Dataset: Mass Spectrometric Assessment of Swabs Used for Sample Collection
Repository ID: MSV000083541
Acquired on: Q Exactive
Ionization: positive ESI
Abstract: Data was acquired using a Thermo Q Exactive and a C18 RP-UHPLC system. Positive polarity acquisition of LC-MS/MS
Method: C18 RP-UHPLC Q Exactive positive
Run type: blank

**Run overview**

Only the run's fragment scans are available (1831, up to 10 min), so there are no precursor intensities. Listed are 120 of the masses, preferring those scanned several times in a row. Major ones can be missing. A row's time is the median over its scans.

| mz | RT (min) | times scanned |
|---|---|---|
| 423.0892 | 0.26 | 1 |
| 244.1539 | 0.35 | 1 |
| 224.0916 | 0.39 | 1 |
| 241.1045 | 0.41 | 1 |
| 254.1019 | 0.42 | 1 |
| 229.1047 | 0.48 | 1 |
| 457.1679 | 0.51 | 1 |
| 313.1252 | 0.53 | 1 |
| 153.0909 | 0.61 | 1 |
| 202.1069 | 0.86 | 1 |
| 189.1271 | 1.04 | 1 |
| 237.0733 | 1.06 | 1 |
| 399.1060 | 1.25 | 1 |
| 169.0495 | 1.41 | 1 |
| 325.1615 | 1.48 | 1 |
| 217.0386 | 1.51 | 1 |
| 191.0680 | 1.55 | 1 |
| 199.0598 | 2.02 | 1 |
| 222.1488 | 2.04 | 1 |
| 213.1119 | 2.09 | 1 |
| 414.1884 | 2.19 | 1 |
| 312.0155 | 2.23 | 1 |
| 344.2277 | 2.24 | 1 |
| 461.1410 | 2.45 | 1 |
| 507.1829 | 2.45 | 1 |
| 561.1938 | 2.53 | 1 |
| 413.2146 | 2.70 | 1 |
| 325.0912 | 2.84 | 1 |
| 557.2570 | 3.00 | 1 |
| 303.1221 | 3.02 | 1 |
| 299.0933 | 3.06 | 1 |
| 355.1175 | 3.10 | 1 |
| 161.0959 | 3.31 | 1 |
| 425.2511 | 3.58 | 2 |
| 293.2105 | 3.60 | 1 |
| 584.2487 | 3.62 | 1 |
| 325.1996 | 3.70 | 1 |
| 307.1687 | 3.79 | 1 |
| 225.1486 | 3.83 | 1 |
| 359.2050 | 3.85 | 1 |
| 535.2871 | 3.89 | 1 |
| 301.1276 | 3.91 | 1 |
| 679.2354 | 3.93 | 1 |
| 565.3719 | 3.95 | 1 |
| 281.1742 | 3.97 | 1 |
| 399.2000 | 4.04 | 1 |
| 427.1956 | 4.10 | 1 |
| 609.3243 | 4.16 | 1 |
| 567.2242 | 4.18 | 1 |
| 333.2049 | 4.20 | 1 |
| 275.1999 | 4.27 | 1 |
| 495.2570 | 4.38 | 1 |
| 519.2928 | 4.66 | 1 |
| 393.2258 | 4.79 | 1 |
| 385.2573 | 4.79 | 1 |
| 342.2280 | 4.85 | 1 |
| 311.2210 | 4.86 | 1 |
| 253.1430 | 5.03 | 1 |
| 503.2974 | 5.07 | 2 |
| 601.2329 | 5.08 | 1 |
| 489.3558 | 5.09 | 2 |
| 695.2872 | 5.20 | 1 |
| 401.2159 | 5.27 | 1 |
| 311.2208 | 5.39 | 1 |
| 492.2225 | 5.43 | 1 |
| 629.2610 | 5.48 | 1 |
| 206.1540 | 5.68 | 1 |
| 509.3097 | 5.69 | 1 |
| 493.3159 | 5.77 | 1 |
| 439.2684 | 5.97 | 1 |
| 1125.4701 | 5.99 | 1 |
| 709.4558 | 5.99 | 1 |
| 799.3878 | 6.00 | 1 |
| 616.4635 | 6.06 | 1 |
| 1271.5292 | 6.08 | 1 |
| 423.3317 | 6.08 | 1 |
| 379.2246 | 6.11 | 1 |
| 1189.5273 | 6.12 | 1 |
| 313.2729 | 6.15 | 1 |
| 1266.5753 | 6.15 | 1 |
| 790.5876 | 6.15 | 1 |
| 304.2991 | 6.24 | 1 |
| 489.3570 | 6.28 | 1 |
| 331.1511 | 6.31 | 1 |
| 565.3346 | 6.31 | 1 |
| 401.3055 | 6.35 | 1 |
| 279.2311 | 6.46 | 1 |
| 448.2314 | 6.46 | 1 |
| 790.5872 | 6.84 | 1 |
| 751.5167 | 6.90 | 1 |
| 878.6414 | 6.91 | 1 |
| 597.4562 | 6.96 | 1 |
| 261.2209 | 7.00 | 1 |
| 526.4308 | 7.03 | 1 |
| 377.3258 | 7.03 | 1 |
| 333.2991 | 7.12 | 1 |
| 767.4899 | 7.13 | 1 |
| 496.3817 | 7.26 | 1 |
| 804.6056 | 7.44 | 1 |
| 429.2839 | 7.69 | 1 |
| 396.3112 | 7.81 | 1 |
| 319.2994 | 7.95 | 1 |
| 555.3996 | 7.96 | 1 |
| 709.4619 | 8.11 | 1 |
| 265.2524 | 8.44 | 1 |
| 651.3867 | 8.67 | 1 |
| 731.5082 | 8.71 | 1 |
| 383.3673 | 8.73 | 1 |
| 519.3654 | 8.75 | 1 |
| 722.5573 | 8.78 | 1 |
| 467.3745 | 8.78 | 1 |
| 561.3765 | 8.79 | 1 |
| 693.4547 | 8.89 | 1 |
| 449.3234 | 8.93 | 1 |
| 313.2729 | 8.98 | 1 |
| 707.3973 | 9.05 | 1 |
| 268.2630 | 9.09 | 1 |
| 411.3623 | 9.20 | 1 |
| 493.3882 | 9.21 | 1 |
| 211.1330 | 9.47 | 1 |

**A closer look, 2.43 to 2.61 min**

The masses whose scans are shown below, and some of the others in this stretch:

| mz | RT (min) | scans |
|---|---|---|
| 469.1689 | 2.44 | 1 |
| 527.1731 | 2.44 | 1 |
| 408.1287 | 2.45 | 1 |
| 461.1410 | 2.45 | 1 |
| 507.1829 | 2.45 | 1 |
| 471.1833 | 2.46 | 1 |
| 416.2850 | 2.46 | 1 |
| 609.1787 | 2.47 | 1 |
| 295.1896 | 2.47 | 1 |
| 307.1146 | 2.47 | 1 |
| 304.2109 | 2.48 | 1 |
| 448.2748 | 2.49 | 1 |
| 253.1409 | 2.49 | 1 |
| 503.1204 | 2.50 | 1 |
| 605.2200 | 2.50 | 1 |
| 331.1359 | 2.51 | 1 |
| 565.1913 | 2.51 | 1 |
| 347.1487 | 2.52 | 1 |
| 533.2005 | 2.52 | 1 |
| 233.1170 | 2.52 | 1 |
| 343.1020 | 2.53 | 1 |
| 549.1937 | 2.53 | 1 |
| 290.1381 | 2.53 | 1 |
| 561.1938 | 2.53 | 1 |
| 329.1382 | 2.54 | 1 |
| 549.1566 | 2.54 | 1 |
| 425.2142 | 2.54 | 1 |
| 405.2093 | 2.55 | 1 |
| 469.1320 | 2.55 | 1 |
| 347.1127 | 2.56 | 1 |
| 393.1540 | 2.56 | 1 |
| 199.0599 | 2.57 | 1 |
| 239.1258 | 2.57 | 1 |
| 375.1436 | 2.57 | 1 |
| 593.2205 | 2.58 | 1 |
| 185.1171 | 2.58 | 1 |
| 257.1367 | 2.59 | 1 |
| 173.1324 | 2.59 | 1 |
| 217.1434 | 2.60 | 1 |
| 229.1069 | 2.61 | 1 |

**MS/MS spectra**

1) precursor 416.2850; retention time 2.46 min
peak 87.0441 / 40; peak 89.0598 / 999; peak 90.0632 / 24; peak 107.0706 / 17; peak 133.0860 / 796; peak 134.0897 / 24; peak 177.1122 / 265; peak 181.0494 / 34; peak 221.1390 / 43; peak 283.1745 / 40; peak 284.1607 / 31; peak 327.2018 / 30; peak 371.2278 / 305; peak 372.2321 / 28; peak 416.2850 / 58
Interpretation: Likely formula C18H38O9 ([M+NH4]+, ion C18H42NO9+). Class: Organooxygen compounds.
Peak assignments: m/z 87.0441 C4H7O2+ | m/z 89.0598 C4H9O2+ | m/z 177.1122 C8H17O4+ | m/z 221.1390 C10H21O5+ | m/z 283.1745 C12H27O7+ (C6H15NO2 lost) | m/z 371.2278 C16H35O9+ (C2H7N lost) | m/z 416.2850 precursor
Candidates for C18H38O9 [M+NH4]+, with the chance of each: 3,6,9,12,15,18,21,24-octaoxahexacosan-1-ol, CCOCCOCCOCCOCCOCCOCCOCCOCCO: 0.41 | other: 0.59

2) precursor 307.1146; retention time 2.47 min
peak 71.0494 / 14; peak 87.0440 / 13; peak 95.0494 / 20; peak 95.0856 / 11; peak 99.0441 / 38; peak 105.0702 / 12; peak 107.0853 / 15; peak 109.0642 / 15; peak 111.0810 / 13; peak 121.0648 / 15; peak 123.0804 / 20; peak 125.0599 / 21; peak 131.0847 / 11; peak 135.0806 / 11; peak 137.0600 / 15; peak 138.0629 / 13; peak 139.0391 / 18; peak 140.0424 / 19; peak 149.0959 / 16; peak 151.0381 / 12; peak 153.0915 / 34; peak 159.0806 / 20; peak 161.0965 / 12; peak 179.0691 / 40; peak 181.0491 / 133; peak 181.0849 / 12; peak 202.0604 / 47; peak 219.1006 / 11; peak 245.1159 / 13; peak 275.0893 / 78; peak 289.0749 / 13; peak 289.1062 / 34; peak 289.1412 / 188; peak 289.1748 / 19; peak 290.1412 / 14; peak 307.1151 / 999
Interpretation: Likely formula C14H20O6 ([M+Na]+, ion C14H20NaO6+).
Peak assignments: m/z 71.0494 C4H7O+ | m/z 87.0440 C4H7O2+ | m/z 95.0494 C6H7O+ | m/z 95.0856 C7H11+ | m/z 99.0441 C5H7O2+ | m/z 105.0702 C8H9+ | m/z 107.0853 C8H11+ | m/z 109.0642 C7H9O+ (C7H11NaO5 lost) | m/z 111.0810 C7H11O+ (C7H9NaO5 lost) | m/z 121.0648 C8H9O+ (C6H11NaO5 lost) | m/z 125.0599 C7H9O2+ (C7H11NaO4 lost) | m/z 131.0847 C10H11+ (C4H9NaO6 lost) | m/z 135.0806 C9H11O+ (C5H9NaO5 lost) | m/z 137.0600 C8H9O2+ (C6H11NaO4 lost) | m/z 139.0391 C7H7O3+ (C7H13NaO3 lost) | m/z 149.0959 C10H13O+ (C4H7NaO5 lost) | m/z 151.0381 C8H7O3+ (C6H13NaO3 lost) | m/z 153.0915 C9H13O2+ (C5H7NaO4 lost) | m/z 159.0806 C11H11O+ | m/z 161.0965 C11H13O+ (C3H7NaO5 lost) | m/z 181.0491 C9H9O4+ (C5H11NaO2 lost) | m/z 202.0604 C10H11NaO3+• | m/z 245.1159 C13H18NaO3+ (CH2O3 lost) | m/z 275.0893 C13H16NaO5+ (CH4O lost) | m/z 307.1151 precursor

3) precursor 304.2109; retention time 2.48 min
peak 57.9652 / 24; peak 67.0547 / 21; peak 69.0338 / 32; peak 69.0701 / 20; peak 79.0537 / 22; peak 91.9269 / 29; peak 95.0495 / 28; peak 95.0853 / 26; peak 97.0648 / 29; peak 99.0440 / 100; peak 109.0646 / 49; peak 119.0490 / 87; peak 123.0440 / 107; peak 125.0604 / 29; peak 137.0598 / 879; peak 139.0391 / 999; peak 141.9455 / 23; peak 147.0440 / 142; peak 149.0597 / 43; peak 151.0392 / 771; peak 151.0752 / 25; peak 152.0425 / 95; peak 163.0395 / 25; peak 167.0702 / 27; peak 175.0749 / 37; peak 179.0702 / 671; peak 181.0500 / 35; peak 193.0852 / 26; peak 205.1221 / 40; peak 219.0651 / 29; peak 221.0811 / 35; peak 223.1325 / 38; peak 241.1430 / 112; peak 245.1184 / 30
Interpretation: By mass alone: 99.0440 C5H7O2+. No formula scored well. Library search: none.

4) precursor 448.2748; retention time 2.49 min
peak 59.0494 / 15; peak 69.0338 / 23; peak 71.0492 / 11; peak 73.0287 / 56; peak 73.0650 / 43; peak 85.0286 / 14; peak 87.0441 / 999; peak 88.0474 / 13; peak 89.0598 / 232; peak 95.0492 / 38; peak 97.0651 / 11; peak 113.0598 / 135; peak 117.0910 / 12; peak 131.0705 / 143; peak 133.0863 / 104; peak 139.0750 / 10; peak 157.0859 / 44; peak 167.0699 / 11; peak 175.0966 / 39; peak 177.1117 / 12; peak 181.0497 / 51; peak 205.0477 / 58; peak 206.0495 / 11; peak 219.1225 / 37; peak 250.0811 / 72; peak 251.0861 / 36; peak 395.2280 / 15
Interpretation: Tentative composition C18H42NO11+.
Peak assignments: m/z 73.0287 C3H5O2+ | m/z 73.0650 C4H9O+ | m/z 87.0441 C4H7O2+ | m/z 89.0598 C4H9O2+ | m/z 113.0598 C6H9O2+ | m/z 131.0705 C6H11O3+ | m/z 157.0859 C8H13O3+ | m/z 181.0497 C9H9O4+

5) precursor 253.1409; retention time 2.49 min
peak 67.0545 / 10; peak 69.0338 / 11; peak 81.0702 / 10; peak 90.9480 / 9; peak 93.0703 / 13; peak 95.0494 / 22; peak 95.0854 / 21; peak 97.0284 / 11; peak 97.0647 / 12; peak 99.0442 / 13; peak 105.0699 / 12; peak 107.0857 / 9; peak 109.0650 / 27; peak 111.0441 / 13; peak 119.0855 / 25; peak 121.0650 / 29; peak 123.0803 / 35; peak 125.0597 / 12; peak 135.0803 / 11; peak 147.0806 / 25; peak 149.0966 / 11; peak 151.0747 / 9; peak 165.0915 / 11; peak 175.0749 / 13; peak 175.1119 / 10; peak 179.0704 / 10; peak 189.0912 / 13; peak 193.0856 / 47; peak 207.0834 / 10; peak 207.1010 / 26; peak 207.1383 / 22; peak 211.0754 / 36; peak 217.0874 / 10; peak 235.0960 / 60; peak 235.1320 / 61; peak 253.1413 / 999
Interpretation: Tentative composition C12H22NaO4+. The call may need more than this one scan.
Peak assignments: m/z 67.0545 C5H7+ (C7H15NaO4 lost) | m/z 69.0338 C4H5O+ (C8H17NaO3 lost) | m/z 81.0702 C6H9+ (C6H13NaO4 lost) | m/z 93.0703 C7H9+ | m/z 95.0494 C6H7O+ | m/z 95.0854 C7H11+ (C5H11NaO4 lost) | m/z 97.0284 C5H5O2+ | m/z 97.0647 C6H9O+ (C6H13NaO3 lost) | m/z 99.0442 C5H7O2+ (C7H15NaO2 lost) | m/z 105.0699 C8H9+ | m/z 107.0857 C8H11+ | m/z 109.0650 C7H9O+ | m/z 111.0441 C6H7O2+ | m/z 119.0855 C9H11+ | m/z 121.0650 C8H9O+ | m/z 125.0597 C7H9O2+ | m/z 135.0803 C9H11O+ | m/z 147.0806 C10H11O+ | m/z 149.0966 C10H13O+ | m/z 151.0747 C9H11O2+ | m/z 165.0915 C10H13O2+ | m/z 175.1119 C12H15O+ | m/z 253.1413 precursor

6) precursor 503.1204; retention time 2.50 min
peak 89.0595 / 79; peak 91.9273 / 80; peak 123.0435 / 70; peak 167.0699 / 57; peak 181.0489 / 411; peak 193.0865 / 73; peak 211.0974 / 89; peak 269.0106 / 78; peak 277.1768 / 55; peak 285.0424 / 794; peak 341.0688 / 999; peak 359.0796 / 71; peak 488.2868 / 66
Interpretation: Neutral losses: C6H10O5 to 341.0688. Tentative formulas, best first: C21H27O12S+ 0.86. Under C21H27O12S+: assigned product ions: 359.0796 C15H19O8S+, 341.0688 C15H17O7S+, 285.0424 C12H13O6S+, 269.0106 C11H9O6S+, 211.0974 C11H15O4+, 193.0865 C11H13O3+, 181.0489 C9H9O4+, 167.0699 C9H11O3+, 123.0435 C7H7O2+, 89.0595 C4H9O2+. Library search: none.

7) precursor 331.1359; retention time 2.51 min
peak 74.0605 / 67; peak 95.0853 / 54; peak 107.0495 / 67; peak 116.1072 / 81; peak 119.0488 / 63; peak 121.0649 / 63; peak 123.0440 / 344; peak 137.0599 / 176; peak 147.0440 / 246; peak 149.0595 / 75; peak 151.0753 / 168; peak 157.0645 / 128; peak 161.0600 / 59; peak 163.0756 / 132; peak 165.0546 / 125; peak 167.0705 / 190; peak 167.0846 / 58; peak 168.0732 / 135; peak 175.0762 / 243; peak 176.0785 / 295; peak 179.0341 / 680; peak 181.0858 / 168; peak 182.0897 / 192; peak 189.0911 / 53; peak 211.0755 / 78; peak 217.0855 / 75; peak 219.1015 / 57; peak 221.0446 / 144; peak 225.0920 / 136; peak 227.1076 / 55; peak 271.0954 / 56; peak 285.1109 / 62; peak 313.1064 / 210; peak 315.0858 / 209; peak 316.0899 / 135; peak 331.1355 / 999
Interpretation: By mass alone: 123.0440 C7H7O2+, 121.0649 C8H9O+, 116.1072 C6H14NO+, 107.0495 C7H7O+, 95.0853 C7H11+, 74.0605 C3H8NO+. No formula scored well. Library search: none.

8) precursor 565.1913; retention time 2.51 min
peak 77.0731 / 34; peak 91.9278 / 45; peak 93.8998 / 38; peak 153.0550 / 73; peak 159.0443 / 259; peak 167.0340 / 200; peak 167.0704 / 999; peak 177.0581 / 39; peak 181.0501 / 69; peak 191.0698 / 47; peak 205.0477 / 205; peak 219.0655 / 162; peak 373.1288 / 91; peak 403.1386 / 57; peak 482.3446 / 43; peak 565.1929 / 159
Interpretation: Composition C27H33O13+; not identified further.
Peak assignments: m/z 153.0550 C8H9O3+ | m/z 159.0443 C10H7O2+ | m/z 167.0340 C8H7O4+ | m/z 167.0704 C9H11O3+ | m/z 181.0501 C9H9O4+ | m/z 191.0698 C11H11O3+ | m/z 219.0655 C12H11O4+ | m/z 373.1288 C20H21O7+ (C7H12O6 lost) | m/z 403.1386 C21H23O8+ (C6H10O5 lost) | m/z 565.1929 precursor

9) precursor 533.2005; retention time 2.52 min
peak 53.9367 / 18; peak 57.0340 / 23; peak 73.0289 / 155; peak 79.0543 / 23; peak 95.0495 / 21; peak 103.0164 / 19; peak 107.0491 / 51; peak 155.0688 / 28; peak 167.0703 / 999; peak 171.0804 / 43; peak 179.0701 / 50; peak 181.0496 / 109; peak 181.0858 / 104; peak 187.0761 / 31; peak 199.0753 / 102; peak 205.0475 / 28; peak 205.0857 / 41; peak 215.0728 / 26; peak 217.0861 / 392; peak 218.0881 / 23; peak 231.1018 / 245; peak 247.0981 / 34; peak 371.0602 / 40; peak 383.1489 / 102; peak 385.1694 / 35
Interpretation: Composition C27H33O11+; not identified further.
Peak assignments: m/z 73.0289 C3H5O2+ | m/z 107.0491 C7H7O+ | m/z 167.0703 C9H11O3+ | m/z 171.0804 C12H11O+ | m/z 179.0701 C10H11O3+ | m/z 181.0496 C9H9O4+ | m/z 181.0858 C10H13O3+ | m/z 199.0753 C13H11O2+ | m/z 205.0857 C12H13O3+ | m/z 217.0861 C13H13O3+ | m/z 231.1018 C14H15O3+ | m/z 383.1489 C22H23O6+ (C5H10O5 lost)

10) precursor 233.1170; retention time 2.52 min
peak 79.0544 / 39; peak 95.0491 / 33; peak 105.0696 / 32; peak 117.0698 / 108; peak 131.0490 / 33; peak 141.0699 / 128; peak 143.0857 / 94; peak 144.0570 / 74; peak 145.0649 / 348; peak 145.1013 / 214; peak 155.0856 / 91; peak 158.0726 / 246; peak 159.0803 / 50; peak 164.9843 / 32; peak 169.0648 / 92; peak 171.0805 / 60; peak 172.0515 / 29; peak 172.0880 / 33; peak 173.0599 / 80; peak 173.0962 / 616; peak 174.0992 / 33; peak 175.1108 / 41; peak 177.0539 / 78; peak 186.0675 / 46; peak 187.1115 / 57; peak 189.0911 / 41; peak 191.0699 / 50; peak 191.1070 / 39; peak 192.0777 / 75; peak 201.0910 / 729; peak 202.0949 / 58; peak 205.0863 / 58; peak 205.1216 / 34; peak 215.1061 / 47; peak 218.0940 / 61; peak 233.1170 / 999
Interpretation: Composition C14H17O3+; not identified further.
Peak assignments: m/z 79.0544 C6H7+ (C8H10O3 lost) | m/z 95.0491 C6H7O+ (C8H10O2 lost) | m/z 105.0696 C8H9+ (C6H8O3 lost) | m/z 117.0698 C9H9+ (C5H8O3 lost) | m/z 131.0490 C9H7O+ (C5H10O2 lost) | m/z 141.0699 C11H9+ (C3H8O3 lost) | m/z 143.0857 C11H11+ (C3H6O3 lost) | m/z 144.0570 C10H8O+• | m/z 145.0649 C10H9O+ (C4H8O2 lost) | m/z 145.1013 C11H13+ (C3H4O3 lost) | m/z 155.0856 C12H11+ (C2H6O3 lost) | m/z 158.0726 C11H10O+• | m/z 159.0803 C11H11O+ (C3H6O2 lost) | m/z 169.0648 C12H9O+ | m/z 171.0805 C12H11O+ (C2H6O2 lost) | m/z 173.0599 C11H9O2+ (C3H8O lost) | m/z 173.0962 C12H13O+ (C2H4O2 lost) | m/z 175.1108 C12H15O+ (C2H2O2 lost) | m/z 177.0539 C10H9O3+ (C4H8 lost) | m/z 187.1115 C13H15O+ (CH2O2 lost) | m/z 189.0911 C12H13O2+ (C2H4O lost) | m/z 191.0699 C11H11O3+ (C3H6 lost) | m/z 191.1070 C12H15O2+ (C2H2O lost) | m/z 192.0777 C11H12O3+• | m/z 201.0910 C13H13O2+ (CH4O lost) | m/z 205.0863 C12H13O3+ (C2H4 lost) | m/z 205.1216 C13H17O2+ (CO lost) | m/z 215.1061 C14H15O2+ (H2O lost) | m/z 233.1170 precursor

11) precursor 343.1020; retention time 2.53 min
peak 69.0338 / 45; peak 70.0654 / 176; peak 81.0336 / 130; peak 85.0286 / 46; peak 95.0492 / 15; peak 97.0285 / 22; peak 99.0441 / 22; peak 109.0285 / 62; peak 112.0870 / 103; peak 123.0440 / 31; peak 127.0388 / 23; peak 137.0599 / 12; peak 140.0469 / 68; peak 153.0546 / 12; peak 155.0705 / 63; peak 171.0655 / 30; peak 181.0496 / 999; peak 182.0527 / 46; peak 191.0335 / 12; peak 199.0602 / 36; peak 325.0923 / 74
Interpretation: Neutral losses: C6H10O5 to 181.0496. By mass alone: 155.0705 C8H11O3+, 112.0870 C5H10N3+, 109.0285 C6H5O2+, 81.0336 C5H5O+, 70.0654 C4H8N+. Commonly read as 70.0654 (proline immonium), though other structures fit. No formula scored well. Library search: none.

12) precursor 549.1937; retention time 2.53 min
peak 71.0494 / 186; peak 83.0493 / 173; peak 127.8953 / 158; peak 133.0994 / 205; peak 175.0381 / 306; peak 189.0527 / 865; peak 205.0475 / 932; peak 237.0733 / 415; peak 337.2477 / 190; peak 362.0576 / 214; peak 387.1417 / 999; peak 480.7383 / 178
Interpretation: Tentative composition C25H34NaO12+.
Peak assignments: m/z 71.0494 C4H7O+ | m/z 83.0493 C5H7O+ | m/z 175.0381 C10H7O3+ | m/z 189.0527 C9H10NaO3+ | m/z 205.0475 C9H10NaO4+ | m/z 237.0733 C10H14NaO5+ | m/z 387.1417 C19H24NaO7+ (C6H10O5 lost)

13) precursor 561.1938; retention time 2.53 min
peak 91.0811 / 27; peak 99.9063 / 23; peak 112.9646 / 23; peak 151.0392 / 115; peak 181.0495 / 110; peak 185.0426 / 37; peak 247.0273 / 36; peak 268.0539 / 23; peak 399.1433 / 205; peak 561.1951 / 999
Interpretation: Composition C26H34NaO12+; not identified further.
Peak assignments: m/z 151.0392 C8H7O3+ | m/z 181.0495 C9H9O4+ | m/z 185.0426 C6H10NaO5+ | m/z 561.1951 precursor
Candidates for C26H34O12 [M+Na]+, with the chance of each: Diosbulbinoside F, COC(=O)C1CC(O)CC2C1=C(OC1OC(CO)C(O)C(O)C1O)CC1C(=O)OC(c3ccoc3)CC12C: 0.20 | other: 0.80

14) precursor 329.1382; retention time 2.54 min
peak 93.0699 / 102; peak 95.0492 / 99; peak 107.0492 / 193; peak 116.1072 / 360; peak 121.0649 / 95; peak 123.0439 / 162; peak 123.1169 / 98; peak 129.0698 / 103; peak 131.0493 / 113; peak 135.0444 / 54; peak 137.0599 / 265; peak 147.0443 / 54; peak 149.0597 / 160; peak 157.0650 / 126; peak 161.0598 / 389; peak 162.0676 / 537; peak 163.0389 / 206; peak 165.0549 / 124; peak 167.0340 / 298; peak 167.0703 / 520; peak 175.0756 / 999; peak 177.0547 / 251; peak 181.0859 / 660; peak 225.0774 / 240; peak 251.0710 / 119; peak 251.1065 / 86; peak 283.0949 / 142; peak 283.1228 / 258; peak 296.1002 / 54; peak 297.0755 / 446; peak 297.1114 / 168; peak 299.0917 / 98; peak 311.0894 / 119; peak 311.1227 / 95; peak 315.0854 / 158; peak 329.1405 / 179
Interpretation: Composition C19H21O5+; not identified further.
Peak assignments: m/z 93.0699 C7H9+ | m/z 95.0492 C6H7O+ | m/z 107.0492 C7H7O+ | m/z 121.0649 C8H9O+ | m/z 123.0439 C7H7O2+ | m/z 123.1169 C9H15+ | m/z 129.0698 C10H9+ | m/z 131.0493 C9H7O+ (C10H14O4 lost) | m/z 135.0444 C8H7O2+ (C11H14O3 lost) | m/z 137.0599 C8H9O2+ (C11H12O3 lost) | m/z 147.0443 C9H7O2+ (C10H14O3 lost) | m/z 149.0597 C9H9O2+ (C10H12O3 lost) | m/z 157.0650 C11H9O+ (C8H12O4 lost) | m/z 161.0598 C10H9O2+ (C9H12O3 lost) | m/z 162.0676 C10H10O2+• | m/z 163.0389 C9H7O3+ (C10H14O2 lost) | m/z 165.0549 C9H9O3+ (C10H12O2 lost) | m/z 167.0340 C8H7O4+ (C11H14O lost) | m/z 167.0703 C9H11O3+ (C10H10O2 lost) | m/z 175.0756 C11H11O2+ (C8H10O3 lost) | m/z 177.0547 C10H9O3+ (C9H12O2 lost) | m/z 181.0859 C10H13O3+ (C9H8O2 lost) | m/z 251.0710 C16H11O3+ | m/z 251.1065 C17H15O2+ (C2H6O3 lost) | m/z 297.1114 C18H17O4+ (CH4O lost) | m/z 299.0917 C17H15O5+ (C2H6 lost) | m/z 329.1405 precursor

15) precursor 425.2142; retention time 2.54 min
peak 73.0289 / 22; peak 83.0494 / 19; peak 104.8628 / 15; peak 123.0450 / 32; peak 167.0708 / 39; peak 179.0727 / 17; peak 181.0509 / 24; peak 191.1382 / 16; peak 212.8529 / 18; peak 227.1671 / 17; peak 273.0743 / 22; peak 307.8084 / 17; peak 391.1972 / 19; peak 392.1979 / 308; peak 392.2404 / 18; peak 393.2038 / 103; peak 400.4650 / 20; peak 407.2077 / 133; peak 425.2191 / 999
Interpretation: By mass alone: 167.0708 C9H11O3+, 83.0494 C5H7O+, 73.0289 C3H5O2+. No formula scored well. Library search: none.

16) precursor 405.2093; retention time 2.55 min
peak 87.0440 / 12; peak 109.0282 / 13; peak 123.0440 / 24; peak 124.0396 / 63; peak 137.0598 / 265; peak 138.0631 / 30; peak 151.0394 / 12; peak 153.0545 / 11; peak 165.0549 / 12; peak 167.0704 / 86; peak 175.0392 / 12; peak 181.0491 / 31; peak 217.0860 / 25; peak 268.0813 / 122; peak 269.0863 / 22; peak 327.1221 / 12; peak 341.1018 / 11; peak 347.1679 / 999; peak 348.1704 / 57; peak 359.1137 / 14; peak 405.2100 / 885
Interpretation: Likely formula C17H34O9 ([M+Na]+, ion C17H34NaO9+). Another ion of the same compound would help confirm this.
Peak assignments: m/z 137.0598 C8H9O2+ | m/z 167.0704 C9H11O3+ | m/z 347.1679 C14H28NaO8+ (C3H6O lost) | m/z 405.2100 precursor

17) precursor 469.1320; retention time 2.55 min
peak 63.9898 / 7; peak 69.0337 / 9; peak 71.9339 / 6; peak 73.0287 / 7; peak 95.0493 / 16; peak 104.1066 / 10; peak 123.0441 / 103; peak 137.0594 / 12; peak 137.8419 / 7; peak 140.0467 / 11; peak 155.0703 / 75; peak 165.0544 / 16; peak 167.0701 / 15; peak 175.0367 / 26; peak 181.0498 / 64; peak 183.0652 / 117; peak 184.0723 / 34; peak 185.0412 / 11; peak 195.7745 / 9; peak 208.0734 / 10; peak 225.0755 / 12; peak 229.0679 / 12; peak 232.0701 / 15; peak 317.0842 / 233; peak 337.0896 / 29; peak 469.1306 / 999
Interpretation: Neutral losses: C5H8O4 to 337.0896. By mass alone: 155.0703 C8H11O3+, 123.0441 C7H7O2+, 95.0493 C6H7O+. Tentative formulas, best first: C19H26NaO12+ 0.11. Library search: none.

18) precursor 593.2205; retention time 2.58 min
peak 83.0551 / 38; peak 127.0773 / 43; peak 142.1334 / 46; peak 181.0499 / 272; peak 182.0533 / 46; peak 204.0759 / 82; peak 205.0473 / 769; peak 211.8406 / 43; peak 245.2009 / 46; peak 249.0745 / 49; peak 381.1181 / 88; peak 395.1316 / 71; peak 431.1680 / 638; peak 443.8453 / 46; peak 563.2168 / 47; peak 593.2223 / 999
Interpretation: Likely formula C27H38O13 ([M+Na]+, ion C27H38NaO13+).
Peak assignments: m/z 181.0499 C9H9O4+ | m/z 204.0759 C10H13NaO3+• | m/z 205.0473 C9H10NaO4+ | m/z 249.0745 C11H14NaO5+ | m/z 381.1181 C18H21O9+ | m/z 395.1316 C17H24NaO9+ (C10H14O4 lost) | m/z 431.1680 C21H28NaO8+ (C6H10O5 lost) | m/z 593.2223 precursor
Candidates for C27H38O13 [M+Na]+, with the chance of each: COc1cc(CCCO)ccc1OC(CO)C(O)c1cc(OC)c(OC2OC(CO)C(O)C(O)C2O)c(OC)c1 (in silico): 0.14 | other: 0.86

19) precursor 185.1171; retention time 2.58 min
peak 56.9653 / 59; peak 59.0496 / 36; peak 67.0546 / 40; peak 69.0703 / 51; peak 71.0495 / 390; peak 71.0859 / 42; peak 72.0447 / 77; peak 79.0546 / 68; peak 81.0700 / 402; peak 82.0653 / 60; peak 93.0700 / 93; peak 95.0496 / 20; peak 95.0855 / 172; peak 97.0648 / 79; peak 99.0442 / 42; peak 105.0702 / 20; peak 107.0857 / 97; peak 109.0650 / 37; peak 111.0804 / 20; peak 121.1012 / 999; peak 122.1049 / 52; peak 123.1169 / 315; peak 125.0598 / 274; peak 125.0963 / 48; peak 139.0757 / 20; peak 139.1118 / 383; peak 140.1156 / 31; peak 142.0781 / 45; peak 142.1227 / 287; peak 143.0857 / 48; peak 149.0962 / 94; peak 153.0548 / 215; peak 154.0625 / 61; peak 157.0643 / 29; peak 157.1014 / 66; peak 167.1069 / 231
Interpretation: Composition C10H17O3+; not identified further.
Peak assignments: m/z 69.0703 C5H9+ (C5H8O3 lost) | m/z 71.0495 C4H7O+ (C6H10O2 lost) | m/z 71.0859 C5H11+ (C5H6O3 lost) | m/z 79.0546 C6H7+ (C4H10O3 lost) | m/z 81.0700 C6H9+ (C4H8O3 lost) | m/z 93.0700 C7H9+ (C3H8O3 lost) | m/z 95.0855 C7H11+ (C3H6O3 lost) | m/z 97.0648 C6H9O+ (C4H8O2 lost) | m/z 99.0442 C5H7O2+ (C5H10O lost) | m/z 107.0857 C8H11+ (C2H6O3 lost) | m/z 123.1169 C9H15+ (CH2O3 lost) | m/z 125.0598 C7H9O2+ (C3H8O lost) | m/z 139.1118 C9H15O+ (CH2O2 lost) | m/z 149.0962 C10H13O+ (2 H2O lost) | m/z 167.1069 C10H15O2+ (H2O lost)

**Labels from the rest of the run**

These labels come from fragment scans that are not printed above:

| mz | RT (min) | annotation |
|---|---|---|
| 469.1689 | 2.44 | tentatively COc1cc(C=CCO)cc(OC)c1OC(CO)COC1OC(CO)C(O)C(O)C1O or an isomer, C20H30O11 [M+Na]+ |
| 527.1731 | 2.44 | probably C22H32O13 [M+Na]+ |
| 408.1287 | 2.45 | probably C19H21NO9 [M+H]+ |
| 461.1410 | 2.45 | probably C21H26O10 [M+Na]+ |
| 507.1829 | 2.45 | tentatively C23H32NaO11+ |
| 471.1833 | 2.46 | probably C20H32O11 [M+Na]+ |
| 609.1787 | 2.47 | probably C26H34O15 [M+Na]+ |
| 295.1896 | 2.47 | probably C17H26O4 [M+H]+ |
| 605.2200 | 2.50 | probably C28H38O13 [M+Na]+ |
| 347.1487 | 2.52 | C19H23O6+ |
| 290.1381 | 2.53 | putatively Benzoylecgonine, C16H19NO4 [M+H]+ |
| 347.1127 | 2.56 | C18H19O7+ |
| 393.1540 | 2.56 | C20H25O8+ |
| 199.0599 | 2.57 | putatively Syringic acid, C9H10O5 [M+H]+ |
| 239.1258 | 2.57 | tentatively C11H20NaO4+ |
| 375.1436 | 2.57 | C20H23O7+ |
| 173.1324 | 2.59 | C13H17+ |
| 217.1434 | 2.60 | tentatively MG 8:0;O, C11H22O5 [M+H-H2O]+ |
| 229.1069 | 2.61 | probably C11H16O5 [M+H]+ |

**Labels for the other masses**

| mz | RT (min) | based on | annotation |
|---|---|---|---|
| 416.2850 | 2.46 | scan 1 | probably C18H38O9 [M+NH4]+, in a PEG-type series, so probably a contaminant |
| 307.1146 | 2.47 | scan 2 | probably C14H20O6 [M+Na]+ |
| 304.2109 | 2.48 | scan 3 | unknown |
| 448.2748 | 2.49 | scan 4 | tentatively C18H42NO11+ |
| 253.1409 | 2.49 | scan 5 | tentatively C12H22NaO4+ |
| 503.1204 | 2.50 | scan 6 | unknown |
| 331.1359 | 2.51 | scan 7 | unknown |
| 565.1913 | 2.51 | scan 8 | C27H33O13+ |
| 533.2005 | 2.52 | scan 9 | C27H33O11+ |
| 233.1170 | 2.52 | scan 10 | C14H17O3+ |
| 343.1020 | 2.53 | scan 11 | unknown |
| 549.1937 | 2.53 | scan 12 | tentatively C25H34NaO12+ |
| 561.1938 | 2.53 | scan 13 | C26H34NaO12+ |
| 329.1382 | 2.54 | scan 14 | C19H21O5+ |
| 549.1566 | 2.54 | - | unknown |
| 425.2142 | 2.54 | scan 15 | unknown |
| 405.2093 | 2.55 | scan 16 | probably C17H34O9 [M+Na]+ |
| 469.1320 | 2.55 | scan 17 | unknown |
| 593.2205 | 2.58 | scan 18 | probably C27H38O13 [M+Na]+ |
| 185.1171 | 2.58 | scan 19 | C10H17O3+ |
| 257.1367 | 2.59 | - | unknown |